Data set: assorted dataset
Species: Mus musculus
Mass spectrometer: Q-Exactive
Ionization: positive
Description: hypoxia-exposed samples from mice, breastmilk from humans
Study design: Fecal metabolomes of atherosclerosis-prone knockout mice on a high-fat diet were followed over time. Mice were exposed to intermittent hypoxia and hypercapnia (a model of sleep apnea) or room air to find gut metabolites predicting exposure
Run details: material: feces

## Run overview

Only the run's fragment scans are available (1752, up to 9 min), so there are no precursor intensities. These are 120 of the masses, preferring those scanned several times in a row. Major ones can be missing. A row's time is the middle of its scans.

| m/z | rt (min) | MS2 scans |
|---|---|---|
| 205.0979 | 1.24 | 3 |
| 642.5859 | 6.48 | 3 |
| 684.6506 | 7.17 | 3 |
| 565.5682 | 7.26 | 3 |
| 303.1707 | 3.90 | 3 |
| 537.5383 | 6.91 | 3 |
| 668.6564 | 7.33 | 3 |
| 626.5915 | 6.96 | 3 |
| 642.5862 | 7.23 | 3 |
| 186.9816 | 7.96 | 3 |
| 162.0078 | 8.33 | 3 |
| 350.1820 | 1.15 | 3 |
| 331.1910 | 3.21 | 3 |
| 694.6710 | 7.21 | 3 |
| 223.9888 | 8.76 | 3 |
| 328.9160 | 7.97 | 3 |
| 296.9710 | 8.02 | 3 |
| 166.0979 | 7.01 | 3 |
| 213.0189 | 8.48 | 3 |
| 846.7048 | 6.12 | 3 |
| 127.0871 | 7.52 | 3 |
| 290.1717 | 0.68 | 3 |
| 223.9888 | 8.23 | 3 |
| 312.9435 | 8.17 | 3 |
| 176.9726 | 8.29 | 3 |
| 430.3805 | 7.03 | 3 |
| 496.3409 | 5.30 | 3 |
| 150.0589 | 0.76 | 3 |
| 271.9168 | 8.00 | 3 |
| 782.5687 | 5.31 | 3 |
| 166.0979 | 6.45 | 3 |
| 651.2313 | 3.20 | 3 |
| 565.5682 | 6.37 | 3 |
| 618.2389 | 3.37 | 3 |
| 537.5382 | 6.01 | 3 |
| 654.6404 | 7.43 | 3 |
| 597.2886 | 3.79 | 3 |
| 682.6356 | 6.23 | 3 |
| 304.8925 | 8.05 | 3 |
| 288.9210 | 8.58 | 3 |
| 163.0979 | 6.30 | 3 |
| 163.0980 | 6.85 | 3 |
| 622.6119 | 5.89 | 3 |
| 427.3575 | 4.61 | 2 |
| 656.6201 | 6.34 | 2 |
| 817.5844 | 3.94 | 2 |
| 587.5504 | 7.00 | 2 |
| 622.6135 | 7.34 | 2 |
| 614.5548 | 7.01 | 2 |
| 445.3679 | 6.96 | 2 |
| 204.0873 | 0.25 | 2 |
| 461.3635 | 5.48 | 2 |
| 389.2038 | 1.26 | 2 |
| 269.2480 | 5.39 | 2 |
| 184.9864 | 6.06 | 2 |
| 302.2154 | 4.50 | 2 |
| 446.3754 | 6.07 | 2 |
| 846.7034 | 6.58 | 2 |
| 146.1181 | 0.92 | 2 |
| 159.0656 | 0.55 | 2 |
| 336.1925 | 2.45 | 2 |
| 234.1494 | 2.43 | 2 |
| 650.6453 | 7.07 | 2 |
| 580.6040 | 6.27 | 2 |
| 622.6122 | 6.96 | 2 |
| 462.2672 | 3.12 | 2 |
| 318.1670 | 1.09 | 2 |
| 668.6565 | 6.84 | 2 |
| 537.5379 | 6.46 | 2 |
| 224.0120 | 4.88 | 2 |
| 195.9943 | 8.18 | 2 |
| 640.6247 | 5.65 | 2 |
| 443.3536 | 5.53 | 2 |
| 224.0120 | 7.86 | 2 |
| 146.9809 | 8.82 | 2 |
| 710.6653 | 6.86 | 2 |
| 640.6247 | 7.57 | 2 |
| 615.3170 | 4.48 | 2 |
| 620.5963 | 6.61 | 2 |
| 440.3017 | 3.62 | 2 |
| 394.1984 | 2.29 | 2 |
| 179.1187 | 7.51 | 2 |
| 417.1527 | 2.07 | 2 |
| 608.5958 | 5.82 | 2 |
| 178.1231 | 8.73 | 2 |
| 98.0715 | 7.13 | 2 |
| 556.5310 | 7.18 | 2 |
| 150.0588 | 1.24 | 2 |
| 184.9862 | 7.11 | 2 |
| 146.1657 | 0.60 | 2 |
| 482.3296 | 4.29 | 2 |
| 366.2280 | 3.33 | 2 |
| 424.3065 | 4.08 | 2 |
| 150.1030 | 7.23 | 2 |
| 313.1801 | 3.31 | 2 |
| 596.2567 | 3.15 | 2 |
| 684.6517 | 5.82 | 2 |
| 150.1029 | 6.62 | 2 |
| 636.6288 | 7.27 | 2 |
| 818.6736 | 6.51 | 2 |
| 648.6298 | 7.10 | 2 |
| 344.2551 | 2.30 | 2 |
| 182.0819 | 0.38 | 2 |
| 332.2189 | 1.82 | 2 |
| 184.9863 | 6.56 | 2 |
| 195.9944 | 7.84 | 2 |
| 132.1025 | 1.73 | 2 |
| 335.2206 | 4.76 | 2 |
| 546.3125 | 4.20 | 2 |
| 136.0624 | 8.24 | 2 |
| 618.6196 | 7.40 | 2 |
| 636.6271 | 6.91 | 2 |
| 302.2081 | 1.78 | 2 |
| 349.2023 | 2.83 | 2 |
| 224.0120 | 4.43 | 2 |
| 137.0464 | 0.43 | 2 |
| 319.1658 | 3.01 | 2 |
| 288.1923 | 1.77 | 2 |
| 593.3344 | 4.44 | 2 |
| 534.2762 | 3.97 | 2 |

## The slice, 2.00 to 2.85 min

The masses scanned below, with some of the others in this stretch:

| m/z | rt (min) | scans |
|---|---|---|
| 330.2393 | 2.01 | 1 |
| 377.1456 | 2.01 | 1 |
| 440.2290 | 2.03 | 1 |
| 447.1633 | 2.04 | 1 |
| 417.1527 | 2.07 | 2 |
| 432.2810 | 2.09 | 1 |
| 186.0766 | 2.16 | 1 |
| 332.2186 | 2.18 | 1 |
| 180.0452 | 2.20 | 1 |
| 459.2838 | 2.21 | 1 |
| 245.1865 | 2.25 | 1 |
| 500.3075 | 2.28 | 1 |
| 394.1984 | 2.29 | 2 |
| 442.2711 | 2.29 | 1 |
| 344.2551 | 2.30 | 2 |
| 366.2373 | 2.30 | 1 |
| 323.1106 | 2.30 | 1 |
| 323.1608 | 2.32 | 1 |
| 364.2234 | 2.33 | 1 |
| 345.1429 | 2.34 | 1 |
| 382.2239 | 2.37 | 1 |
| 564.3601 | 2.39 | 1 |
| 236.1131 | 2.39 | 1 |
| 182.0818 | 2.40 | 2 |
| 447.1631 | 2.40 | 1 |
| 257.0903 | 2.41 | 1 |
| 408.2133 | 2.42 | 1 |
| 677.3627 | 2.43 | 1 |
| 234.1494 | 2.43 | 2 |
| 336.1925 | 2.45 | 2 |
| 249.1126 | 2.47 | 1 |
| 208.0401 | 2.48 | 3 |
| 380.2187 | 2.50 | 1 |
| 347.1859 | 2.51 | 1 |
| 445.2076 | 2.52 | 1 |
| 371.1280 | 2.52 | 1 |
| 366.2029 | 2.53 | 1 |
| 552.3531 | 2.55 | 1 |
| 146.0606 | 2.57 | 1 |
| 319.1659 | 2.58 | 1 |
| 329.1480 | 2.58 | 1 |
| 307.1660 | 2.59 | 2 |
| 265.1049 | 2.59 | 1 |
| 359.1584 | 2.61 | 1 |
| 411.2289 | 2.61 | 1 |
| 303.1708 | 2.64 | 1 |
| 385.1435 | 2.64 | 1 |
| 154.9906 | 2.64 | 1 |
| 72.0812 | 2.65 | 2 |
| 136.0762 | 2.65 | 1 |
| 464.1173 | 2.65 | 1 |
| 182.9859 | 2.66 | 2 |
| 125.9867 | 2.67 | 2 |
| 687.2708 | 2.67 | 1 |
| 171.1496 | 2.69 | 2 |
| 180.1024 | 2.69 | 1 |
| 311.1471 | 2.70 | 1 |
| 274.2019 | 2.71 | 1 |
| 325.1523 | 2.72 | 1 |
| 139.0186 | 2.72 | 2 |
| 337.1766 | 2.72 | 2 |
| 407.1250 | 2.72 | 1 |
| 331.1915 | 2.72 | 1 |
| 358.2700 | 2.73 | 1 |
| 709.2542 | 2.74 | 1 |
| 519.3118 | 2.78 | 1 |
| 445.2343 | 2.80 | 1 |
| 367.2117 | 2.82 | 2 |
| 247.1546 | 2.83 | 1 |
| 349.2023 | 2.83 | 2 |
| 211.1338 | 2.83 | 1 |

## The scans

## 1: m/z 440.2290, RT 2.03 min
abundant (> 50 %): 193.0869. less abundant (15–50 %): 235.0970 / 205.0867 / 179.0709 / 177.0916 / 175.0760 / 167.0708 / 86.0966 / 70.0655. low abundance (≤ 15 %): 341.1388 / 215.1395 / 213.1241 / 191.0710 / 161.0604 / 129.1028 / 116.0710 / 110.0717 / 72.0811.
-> Low-mass fragments fit 129.1028 C6H13N2O+, 116.0710 C5H10NO2+, 110.0717 C5H8N3+, 86.0966 C5H12N+, 72.0811 C4H10N+, 70.0655 C4H8N+. Commonly read as 86.0966 (leucine or isoleucine immonium), 70.0655 (proline immonium), though other structures fit. No confident formula. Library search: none.

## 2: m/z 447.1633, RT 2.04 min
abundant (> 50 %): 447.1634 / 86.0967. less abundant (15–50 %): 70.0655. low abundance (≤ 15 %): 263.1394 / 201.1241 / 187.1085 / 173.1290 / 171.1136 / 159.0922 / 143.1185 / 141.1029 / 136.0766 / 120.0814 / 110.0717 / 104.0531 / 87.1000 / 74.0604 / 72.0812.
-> Candidate ion formulas, none certain: C19H23N6O7+ 0.68; C18H27N2O11+ 0.14. If right, neutral C19H22N6O7, [M+H]+. Under C19H23N6O7+: fragment formulas: 263.1394 C14H19N2O3+, 201.1241 C9H17N2O3+, 187.1085 C8H15N2O3+, 173.1290 C8H17N2O2+, 171.1136 C8H15N2O2+, 159.0922 C10H11N2+, 143.1185 C7H15N2O+, 141.1029 C7H13N2O+, 136.0766 C8H10NO+, 120.0814 C8H10N+, 110.0717 C5H8N3+, 86.0967 C5H12N+, 74.0604 C3H8NO+, 72.0812 C4H10N+, 70.0655 C4H8N+. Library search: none.

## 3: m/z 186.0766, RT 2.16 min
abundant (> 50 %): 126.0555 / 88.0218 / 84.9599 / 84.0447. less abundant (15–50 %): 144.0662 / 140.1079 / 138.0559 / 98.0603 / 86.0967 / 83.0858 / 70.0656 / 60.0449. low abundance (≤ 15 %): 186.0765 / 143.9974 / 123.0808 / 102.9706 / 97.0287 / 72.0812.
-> Composition C8H12NO4+; not identified further. A better scan would help confirm this.
Possible structures (probability): CC(=O)NC1C2OCC(O2)C(O)C1O as [M+H-H2O]+ 0.07; N-Acetyl-D-Mannosamine, CC(=O)NC(C=O)C(O)C(O)C(O)CO as [M+H-2H2O]+ 0.03; other 0.90
Peaks: 186.0765: C8H12NO4+ (precursor); 144.0662: C6H10NO3+ (C2H2O lost); 138.0559: C7H8NO2+ (CH4O2 lost); 126.0555: C6H8NO2+ (C2H4O2 lost); 98.0603: C5H8NO+ (C3H4O3 lost); 97.0287: C5H5O2+ (C3H7NO2 lost); 86.0967: C5H12N+ (C3O4 lost); 84.0447: C4H6NO+; 83.0858: C6H11+; 72.0812: C4H10N+; 70.0656: C4H8N+; 60.0449: C2H6NO+

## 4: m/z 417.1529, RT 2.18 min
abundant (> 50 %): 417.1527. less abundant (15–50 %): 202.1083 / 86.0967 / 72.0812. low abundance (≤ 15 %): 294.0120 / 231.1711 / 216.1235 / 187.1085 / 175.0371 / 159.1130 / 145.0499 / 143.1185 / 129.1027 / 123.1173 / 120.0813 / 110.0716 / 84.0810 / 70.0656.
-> Low-mass fragments fit 159.1130 C7H15N2O2+, 145.0499 C6H9O4+, 143.1185 C7H15N2O+, 129.1027 C6H13N2O+, 123.1173 C9H15+, 120.0813 C8H10N+, 110.0716 C5H8N3+, 86.0967 C5H12N+, 84.0810 C5H10N+, 72.0812 C4H10N+, 70.0656 C4H8N+. Commonly read as 120.0813 (phenylalanine immonium), 110.0716 (histidine immonium), 86.0967 (leucine or isoleucine immonium), though other structures fit. Candidate ion formulas, none certain: C18H21N6O6+ 0.14. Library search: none.

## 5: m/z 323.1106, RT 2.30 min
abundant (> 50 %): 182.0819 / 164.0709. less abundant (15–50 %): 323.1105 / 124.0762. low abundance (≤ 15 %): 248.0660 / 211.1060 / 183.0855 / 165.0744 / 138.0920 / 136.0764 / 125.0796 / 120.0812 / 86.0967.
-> Low-mass fragments fit 136.0764 C8H10NO+, 124.0762 C7H10NO+, 86.0967 C5H12N+. No confident formula. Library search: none.

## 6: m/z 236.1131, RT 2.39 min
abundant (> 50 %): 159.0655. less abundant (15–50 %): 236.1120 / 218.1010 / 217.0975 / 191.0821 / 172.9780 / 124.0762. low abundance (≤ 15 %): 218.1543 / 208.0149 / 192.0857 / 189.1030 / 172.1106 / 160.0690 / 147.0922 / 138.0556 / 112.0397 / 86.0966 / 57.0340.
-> Best ion formula, uncertain: C9H18NO6+.

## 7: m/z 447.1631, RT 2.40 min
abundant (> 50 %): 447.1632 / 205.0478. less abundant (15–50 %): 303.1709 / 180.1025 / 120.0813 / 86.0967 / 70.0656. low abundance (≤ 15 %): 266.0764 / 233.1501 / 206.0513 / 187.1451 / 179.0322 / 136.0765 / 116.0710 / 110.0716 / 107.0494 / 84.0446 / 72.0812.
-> Low-mass fragments fit 136.0765 C8H10NO+, 120.0813 C8H10N+, 116.0710 C5H10NO2+, 110.0716 C5H8N3+, 107.0494 C7H7O+, 86.0967 C5H12N+, 84.0446 C4H6NO+, 72.0812 C4H10N+, 70.0656 C4H8N+. Commonly read as 120.0813 (phenylalanine immonium), 86.0967 (leucine or isoleucine immonium), 70.0656 (proline immonium), though other structures fit. Candidate ion formulas, none certain: C19H23N6O7+ 0.36. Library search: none.

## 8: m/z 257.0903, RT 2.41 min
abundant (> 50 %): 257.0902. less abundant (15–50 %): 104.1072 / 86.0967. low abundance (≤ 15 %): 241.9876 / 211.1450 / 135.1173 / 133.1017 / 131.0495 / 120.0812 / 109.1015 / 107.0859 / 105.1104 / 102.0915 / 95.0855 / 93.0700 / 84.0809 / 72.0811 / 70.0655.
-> Composition C12H14N2NaO3+; not identified further. This ion alone may not settle the call.

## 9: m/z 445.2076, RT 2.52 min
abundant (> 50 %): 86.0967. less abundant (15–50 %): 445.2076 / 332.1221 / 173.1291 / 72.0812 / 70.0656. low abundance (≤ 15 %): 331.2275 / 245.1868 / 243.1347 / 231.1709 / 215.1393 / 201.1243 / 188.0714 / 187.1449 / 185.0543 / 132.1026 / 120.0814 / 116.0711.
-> Low-mass fragments fit 173.1291 C8H17N2O2+, 132.1026 C6H14NO2+, 120.0814 C8H10N+, 116.0711 C5H10NO2+, 86.0967 C5H12N+, 72.0812 C4H10N+, 70.0656 C4H8N+. Commonly read as 86.0967 (leucine or isoleucine immonium), 70.0656 (proline immonium), though other structures fit. No confident formula. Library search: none.

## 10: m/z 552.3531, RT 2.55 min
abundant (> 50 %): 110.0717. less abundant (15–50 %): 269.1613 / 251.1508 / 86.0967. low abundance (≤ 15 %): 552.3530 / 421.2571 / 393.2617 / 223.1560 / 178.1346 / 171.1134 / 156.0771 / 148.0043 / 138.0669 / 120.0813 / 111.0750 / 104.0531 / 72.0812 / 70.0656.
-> Best ion formula, uncertain: C26H46N7O6+.
Peaks: 552.3530: C26H46N7O6+ (precursor); 421.2571: C20H33N6O4+; 393.2617: C19H33N6O3+; 269.1613: C12H21N4O3+; 251.1508: C12H19N4O2+; 223.1560: C11H19N4O+; 178.1346: C10H16N3+; 171.1134: C8H15N2O2+; 156.0771: C6H10N3O2+; 138.0669: C6H8N3O+; 120.0813: C8H10N+; 110.0717: C5H8N3+; 86.0967: C5H12N+; 72.0812: C4H10N+; 70.0656: C4H8N+

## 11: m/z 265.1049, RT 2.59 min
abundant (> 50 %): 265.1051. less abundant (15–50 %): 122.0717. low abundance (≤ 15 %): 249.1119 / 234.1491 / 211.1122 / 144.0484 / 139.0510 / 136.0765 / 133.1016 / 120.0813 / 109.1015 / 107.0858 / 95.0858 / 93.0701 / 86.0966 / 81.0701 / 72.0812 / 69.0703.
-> Low-mass fragments fit 136.0765 C8H10NO+, 133.1016 C10H13+, 122.0717 C6H8N3+, 120.0813 C8H10N+, 109.1015 C8H13+, 107.0858 C8H11+, 95.0858 C7H11+, 93.0701 C7H9+, 86.0966 C5H12N+, 81.0701 C6H9+, 72.0812 C4H10N+, 69.0703 C5H9+. Commonly read as 86.0966 (leucine or isoleucine immonium), though other structures fit. Candidate ion formulas, none certain: C10H13N6O3+ 0.15. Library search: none.

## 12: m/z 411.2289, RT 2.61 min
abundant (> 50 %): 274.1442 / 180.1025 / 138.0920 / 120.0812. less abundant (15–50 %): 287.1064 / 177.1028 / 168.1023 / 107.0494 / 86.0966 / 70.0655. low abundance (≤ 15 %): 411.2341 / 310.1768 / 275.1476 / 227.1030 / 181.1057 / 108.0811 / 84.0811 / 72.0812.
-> Candidate ion formulas, none certain: C24H31N2O4+ 0.55. If right, neutral C24H30N2O4, [M+H]+. Under C24H31N2O4+: fragments: 274.1442 C16H20NO3+, 227.1030 C10H15N2O4+, 180.1025 C10H14NO2+, 177.1028 C10H13N2O+, 168.1023 C9H14NO2+, 138.0920 C8H12NO+, 120.0812 C8H10N+, 108.0811 C7H10N+, 107.0494 C7H7O+, 86.0966 C5H12N+, 84.0811 C5H10N+, 72.0812 C4H10N+, 70.0655 C4H8N+. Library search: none.

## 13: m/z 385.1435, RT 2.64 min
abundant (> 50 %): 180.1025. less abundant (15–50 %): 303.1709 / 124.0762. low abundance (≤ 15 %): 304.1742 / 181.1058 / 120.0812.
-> Candidate ion formulas, none certain: C17H25N2O6S+ 0.71. If right, neutral C17H24N2O6S, [M+H]+. Under C17H25N2O6S+: fragment formulas: 303.1709 C17H23N2O3+, 180.1025 C10H14NO2+, 124.0762 C7H10NO+. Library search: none.

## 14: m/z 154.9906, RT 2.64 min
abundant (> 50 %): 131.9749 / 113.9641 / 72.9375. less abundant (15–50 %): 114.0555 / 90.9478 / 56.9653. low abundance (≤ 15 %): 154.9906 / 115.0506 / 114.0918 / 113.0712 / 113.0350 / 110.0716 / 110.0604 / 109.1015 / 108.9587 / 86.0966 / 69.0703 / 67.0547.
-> Reads as inorganic or metal-containing ion.

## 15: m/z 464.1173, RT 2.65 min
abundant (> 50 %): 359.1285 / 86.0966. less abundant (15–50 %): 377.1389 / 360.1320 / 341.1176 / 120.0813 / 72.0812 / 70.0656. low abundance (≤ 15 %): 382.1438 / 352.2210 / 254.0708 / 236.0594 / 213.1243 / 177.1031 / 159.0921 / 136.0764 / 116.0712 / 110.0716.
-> Low-mass fragments fit 159.0921 C10H11N2+, 136.0764 C8H10NO+, 120.0813 C8H10N+, 116.0712 C5H10NO2+, 110.0716 C5H8N3+, 86.0966 C5H12N+, 72.0812 C4H10N+, 70.0656 C4H8N+. Commonly read as 120.0813 (phenylalanine immonium), 86.0966 (leucine or isoleucine immonium), 70.0656 (proline immonium), though other structures fit. No confident formula. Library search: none.

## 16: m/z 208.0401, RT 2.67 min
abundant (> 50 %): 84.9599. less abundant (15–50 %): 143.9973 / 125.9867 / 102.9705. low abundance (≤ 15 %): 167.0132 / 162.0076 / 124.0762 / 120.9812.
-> Probably not a sample metabolite as such: calcium adduct ion, CaC7H10N3O2+.

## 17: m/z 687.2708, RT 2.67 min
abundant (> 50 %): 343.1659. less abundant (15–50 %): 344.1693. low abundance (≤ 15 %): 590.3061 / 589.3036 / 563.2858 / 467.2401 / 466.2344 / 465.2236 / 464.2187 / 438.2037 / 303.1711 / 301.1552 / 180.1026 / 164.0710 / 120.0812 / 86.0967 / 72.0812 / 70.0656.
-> Low-mass fragments fit 86.0967 C5H12N+, 70.0656 C4H8N+. Candidate ion formulas, none certain: C33H43N4O10S+ 0.13. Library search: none.

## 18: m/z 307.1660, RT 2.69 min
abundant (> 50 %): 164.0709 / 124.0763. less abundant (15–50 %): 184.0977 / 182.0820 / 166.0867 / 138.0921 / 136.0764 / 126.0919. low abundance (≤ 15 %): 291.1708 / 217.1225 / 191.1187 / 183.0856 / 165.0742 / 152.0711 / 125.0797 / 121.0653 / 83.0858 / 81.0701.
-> Candidate ion formulas, none certain: C16H23N2O4+ 0.67. If right, neutral C16H22N2O4, [M+H]+. Under C16H23N2O4+: fragment formulas: 217.1225 C14H17O2+, 191.1187 C11H15N2O+, 184.0977 C9H14NO3+, 182.0820 C9H12NO3+, 166.0867 C9H12NO2+, 164.0709 C9H10NO2+, 152.0711 C8H10NO2+, 138.0921 C8H12NO+, 136.0764 C8H10NO+, 126.0919 C7H12NO+, 124.0763 C7H10NO+, 121.0653 C8H9O+, 83.0858 C6H11+, 81.0701 C6H9+. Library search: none.

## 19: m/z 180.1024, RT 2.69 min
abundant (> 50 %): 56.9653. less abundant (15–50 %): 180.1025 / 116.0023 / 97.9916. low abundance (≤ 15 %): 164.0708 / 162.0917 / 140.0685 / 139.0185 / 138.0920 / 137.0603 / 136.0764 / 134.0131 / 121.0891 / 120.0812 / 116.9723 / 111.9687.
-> Best ion formula, uncertain: C10H14NO2+. Some main peaks are unassigned, so the spectrum may be mixed.

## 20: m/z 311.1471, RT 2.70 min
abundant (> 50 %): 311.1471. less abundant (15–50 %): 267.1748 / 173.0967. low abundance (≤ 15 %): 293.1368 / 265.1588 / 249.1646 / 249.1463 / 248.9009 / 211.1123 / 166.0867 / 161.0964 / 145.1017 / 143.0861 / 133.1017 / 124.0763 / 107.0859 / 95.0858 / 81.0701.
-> Best ion formula, uncertain: C14H24NaO6+. The call may need more than this one scan.

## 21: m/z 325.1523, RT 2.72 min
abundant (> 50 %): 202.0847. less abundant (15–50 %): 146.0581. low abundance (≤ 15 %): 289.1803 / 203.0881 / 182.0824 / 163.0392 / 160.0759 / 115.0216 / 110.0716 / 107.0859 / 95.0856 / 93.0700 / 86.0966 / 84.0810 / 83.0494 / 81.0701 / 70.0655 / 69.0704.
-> Best ion formula, uncertain: C17H22N2NaO3+.
Peaks: 202.0847: C10H13NNaO2+; 163.0392: C9H7O3+; 160.0759: C10H10NO+; 146.0581: C7H9NNaO+; 107.0859: C8H11+; 95.0856: C7H11+; 86.0966: C5H12N+; 84.0810: C5H10N+; 81.0701: C6H9+; 70.0655: C4H8N+; 69.0704: C5H9+

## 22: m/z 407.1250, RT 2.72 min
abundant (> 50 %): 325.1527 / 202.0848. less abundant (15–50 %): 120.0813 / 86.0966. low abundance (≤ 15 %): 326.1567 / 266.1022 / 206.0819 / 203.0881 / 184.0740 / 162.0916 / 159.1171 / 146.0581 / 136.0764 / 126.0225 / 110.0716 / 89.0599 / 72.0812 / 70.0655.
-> Low-mass fragments fit 136.0764 C8H10NO+, 120.0813 C8H10N+, 89.0599 C4H9O2+, 86.0966 C5H12N+, 72.0812 C4H10N+, 70.0655 C4H8N+. Commonly read as 120.0813 (phenylalanine immonium), though other structures fit. No confident formula. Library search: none.

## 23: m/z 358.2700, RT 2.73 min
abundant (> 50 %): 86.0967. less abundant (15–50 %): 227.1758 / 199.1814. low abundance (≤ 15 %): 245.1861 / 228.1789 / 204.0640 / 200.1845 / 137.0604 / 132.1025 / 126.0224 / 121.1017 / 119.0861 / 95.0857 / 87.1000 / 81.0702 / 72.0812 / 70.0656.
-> Ion C18H36N3O4+, likely [M+H]+ of C18H35N3O4; structure open.
Possible structures for C18H35N3O4 [M+H]+ (probability): Leu-leu-leu, CC(C)CC(N)C(=O)NC(CC(C)C)C(=O)NC(CC(C)C)C(=O)O 0.15; Ile-Ile-Ile, CCC(C)C(N)C(=O)NC(C(=O)NC(C(=O)O)C(C)CC)C(C)CC 0.04; other 0.81
Peaks: 245.1861: C12H25N2O3+; 227.1758: C12H23N2O2+; 199.1814: C11H23N2O+; 86.0967: C5H12N+

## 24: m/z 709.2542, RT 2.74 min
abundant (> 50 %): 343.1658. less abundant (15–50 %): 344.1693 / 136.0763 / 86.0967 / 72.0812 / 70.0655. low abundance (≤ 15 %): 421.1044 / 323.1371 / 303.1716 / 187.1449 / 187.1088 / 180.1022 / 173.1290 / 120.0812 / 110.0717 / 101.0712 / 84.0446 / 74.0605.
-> Low-mass fragments fit 173.1290 C8H17N2O2+, 136.0763 C8H10NO+, 120.0812 C8H10N+, 110.0717 C5H8N3+, 101.0712 C4H9N2O+, 86.0967 C5H12N+, 84.0446 C4H6NO+, 74.0605 C3H8NO+, 72.0812 C4H10N+, 70.0655 C4H8N+. Commonly read as 136.0763 (tyrosine immonium), 86.0967 (leucine or isoleucine immonium), 70.0655 (proline immonium), though other structures fit. No confident formula. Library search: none.

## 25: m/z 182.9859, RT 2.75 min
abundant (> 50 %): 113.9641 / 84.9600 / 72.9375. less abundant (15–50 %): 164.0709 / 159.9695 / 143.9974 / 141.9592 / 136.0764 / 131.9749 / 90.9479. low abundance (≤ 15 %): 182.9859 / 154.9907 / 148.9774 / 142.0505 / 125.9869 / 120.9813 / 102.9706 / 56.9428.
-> Reads as inorganic or metal-containing ion.

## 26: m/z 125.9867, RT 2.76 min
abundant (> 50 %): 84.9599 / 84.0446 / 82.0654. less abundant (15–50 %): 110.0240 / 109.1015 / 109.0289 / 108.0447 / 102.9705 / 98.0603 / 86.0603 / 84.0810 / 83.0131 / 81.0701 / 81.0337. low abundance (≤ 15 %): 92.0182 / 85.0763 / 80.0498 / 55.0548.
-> No confident formula. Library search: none.

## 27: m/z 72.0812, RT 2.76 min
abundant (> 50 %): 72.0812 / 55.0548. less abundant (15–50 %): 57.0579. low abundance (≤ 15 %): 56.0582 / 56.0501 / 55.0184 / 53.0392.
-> Best ion formula, uncertain: C4H10N+. Possibly formed in the source.
Peaks: 72.0812: C4H10N+ (precursor); 55.0548: C4H7+ (NH3 lost)

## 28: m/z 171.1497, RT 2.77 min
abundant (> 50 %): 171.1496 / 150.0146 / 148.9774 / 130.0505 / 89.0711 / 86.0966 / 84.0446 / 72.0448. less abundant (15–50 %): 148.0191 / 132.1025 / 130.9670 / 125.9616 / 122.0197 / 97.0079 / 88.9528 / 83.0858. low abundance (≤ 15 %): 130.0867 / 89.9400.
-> Best ion formula, uncertain: C9H19N2O+. A better scan would help confirm this. Some main peaks are unassigned, so the spectrum may be mixed.

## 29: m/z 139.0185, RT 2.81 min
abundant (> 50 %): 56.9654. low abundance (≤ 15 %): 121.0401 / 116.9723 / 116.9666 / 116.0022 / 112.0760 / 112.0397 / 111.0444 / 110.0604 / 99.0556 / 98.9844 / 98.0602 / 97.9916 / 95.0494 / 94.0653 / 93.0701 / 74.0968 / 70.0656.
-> Reads as inorganic or metal-containing ion. A better scan would help confirm this.

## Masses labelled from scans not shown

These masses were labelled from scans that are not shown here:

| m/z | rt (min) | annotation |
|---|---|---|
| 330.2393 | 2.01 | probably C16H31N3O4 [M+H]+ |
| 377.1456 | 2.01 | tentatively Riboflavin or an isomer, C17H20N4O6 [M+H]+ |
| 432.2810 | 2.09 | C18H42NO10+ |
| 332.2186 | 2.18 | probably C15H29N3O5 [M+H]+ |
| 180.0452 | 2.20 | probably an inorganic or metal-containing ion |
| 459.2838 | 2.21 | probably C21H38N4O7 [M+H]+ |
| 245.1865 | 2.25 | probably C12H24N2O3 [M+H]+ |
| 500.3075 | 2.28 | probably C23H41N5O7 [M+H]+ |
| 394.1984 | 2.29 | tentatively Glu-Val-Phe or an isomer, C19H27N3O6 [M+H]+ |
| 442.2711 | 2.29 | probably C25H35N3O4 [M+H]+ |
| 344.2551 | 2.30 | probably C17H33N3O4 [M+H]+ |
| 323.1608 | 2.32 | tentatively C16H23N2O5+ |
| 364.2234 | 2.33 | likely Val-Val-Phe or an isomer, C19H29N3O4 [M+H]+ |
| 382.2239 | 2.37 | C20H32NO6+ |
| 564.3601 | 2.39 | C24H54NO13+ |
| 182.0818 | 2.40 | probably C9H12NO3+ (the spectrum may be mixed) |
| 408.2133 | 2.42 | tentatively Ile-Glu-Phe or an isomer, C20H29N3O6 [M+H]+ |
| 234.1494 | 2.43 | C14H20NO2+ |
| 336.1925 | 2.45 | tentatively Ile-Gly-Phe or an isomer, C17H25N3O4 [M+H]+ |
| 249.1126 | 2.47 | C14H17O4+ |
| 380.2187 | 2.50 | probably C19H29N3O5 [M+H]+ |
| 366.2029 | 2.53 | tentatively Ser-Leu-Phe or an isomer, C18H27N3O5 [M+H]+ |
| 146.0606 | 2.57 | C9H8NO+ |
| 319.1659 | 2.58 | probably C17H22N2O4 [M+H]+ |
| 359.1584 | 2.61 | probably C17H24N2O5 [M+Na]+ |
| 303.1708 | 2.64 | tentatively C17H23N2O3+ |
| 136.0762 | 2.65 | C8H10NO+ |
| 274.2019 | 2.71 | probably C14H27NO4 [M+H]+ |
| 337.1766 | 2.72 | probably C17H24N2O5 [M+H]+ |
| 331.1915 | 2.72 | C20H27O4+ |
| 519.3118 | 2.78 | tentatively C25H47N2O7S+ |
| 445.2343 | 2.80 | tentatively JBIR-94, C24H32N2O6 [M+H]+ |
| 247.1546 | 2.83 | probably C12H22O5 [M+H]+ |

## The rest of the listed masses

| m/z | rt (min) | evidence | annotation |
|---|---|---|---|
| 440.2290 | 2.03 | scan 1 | unassigned |
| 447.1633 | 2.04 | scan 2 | unassigned |
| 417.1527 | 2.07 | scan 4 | unassigned |
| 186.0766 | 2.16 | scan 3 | probably C8H12NO4+ |
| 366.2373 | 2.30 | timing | probably [M+Na]+ of the molecule that gives 344.2551 (C17H33N3O4) |
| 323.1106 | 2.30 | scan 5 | unassigned |
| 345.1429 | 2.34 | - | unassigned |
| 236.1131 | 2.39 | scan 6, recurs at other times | tentatively C9H18NO6+ (perhaps background, or a peak's tail) |
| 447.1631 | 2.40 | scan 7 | unassigned |
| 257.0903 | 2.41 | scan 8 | probably C12H14N2NaO3+ |
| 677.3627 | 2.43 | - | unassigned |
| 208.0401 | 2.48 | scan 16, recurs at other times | probably a calcium adduct ion (perhaps background, or a peak's tail) |
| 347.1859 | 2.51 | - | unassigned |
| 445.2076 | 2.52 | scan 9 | unassigned |
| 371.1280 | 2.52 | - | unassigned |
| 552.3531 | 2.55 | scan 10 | tentatively C26H46N7O6+ |
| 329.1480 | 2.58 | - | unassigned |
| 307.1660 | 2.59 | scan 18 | unassigned |
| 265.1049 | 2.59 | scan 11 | unassigned |
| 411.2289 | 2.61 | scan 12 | unassigned |
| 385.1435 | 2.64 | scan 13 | unassigned |
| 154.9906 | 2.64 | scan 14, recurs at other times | probably an inorganic or metal-containing ion (perhaps background, or a peak's tail) |
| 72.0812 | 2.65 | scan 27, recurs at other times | tentatively C4H10N+ (perhaps background, or a peak's tail) |
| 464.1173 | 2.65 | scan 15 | unassigned |
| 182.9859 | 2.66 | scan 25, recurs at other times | probably an inorganic or metal-containing ion (perhaps background, or a peak's tail) |
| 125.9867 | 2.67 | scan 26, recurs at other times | unassigned (perhaps background, or a peak's tail) |
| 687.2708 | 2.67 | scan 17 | unassigned |
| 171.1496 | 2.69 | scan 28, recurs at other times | tentatively C9H19N2O+ (the spectrum may be mixed) (perhaps background, or a peak's tail) |
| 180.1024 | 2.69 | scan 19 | tentatively C10H14NO2+ (the spectrum may be mixed) |
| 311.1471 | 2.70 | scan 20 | tentatively C14H24NaO6+ |
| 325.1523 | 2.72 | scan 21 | tentatively C17H22N2NaO3+ |
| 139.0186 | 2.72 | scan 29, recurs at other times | probably an inorganic or metal-containing ion (perhaps background, or a peak's tail) |
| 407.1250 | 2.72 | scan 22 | unassigned |
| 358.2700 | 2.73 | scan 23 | probably C18H35N3O4 [M+H]+ |
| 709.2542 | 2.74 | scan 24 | unassigned |
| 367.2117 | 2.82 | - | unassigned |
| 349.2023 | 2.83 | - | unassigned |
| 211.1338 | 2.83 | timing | probably [M+H-2H2O]+ of the molecule that gives 247.1546 (C12H22O5) |

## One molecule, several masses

- At 2.30 min, 2 masses probably come from one molecule, C17H33N3O4: 344.2551 [M+H]+ and 366.2373 [M+Na]+.
- At 2.83 min, 2 masses probably come from one molecule, C12H22O5: 247.1546 [M+H]+ and 211.1338 [M+H-2H2O]+.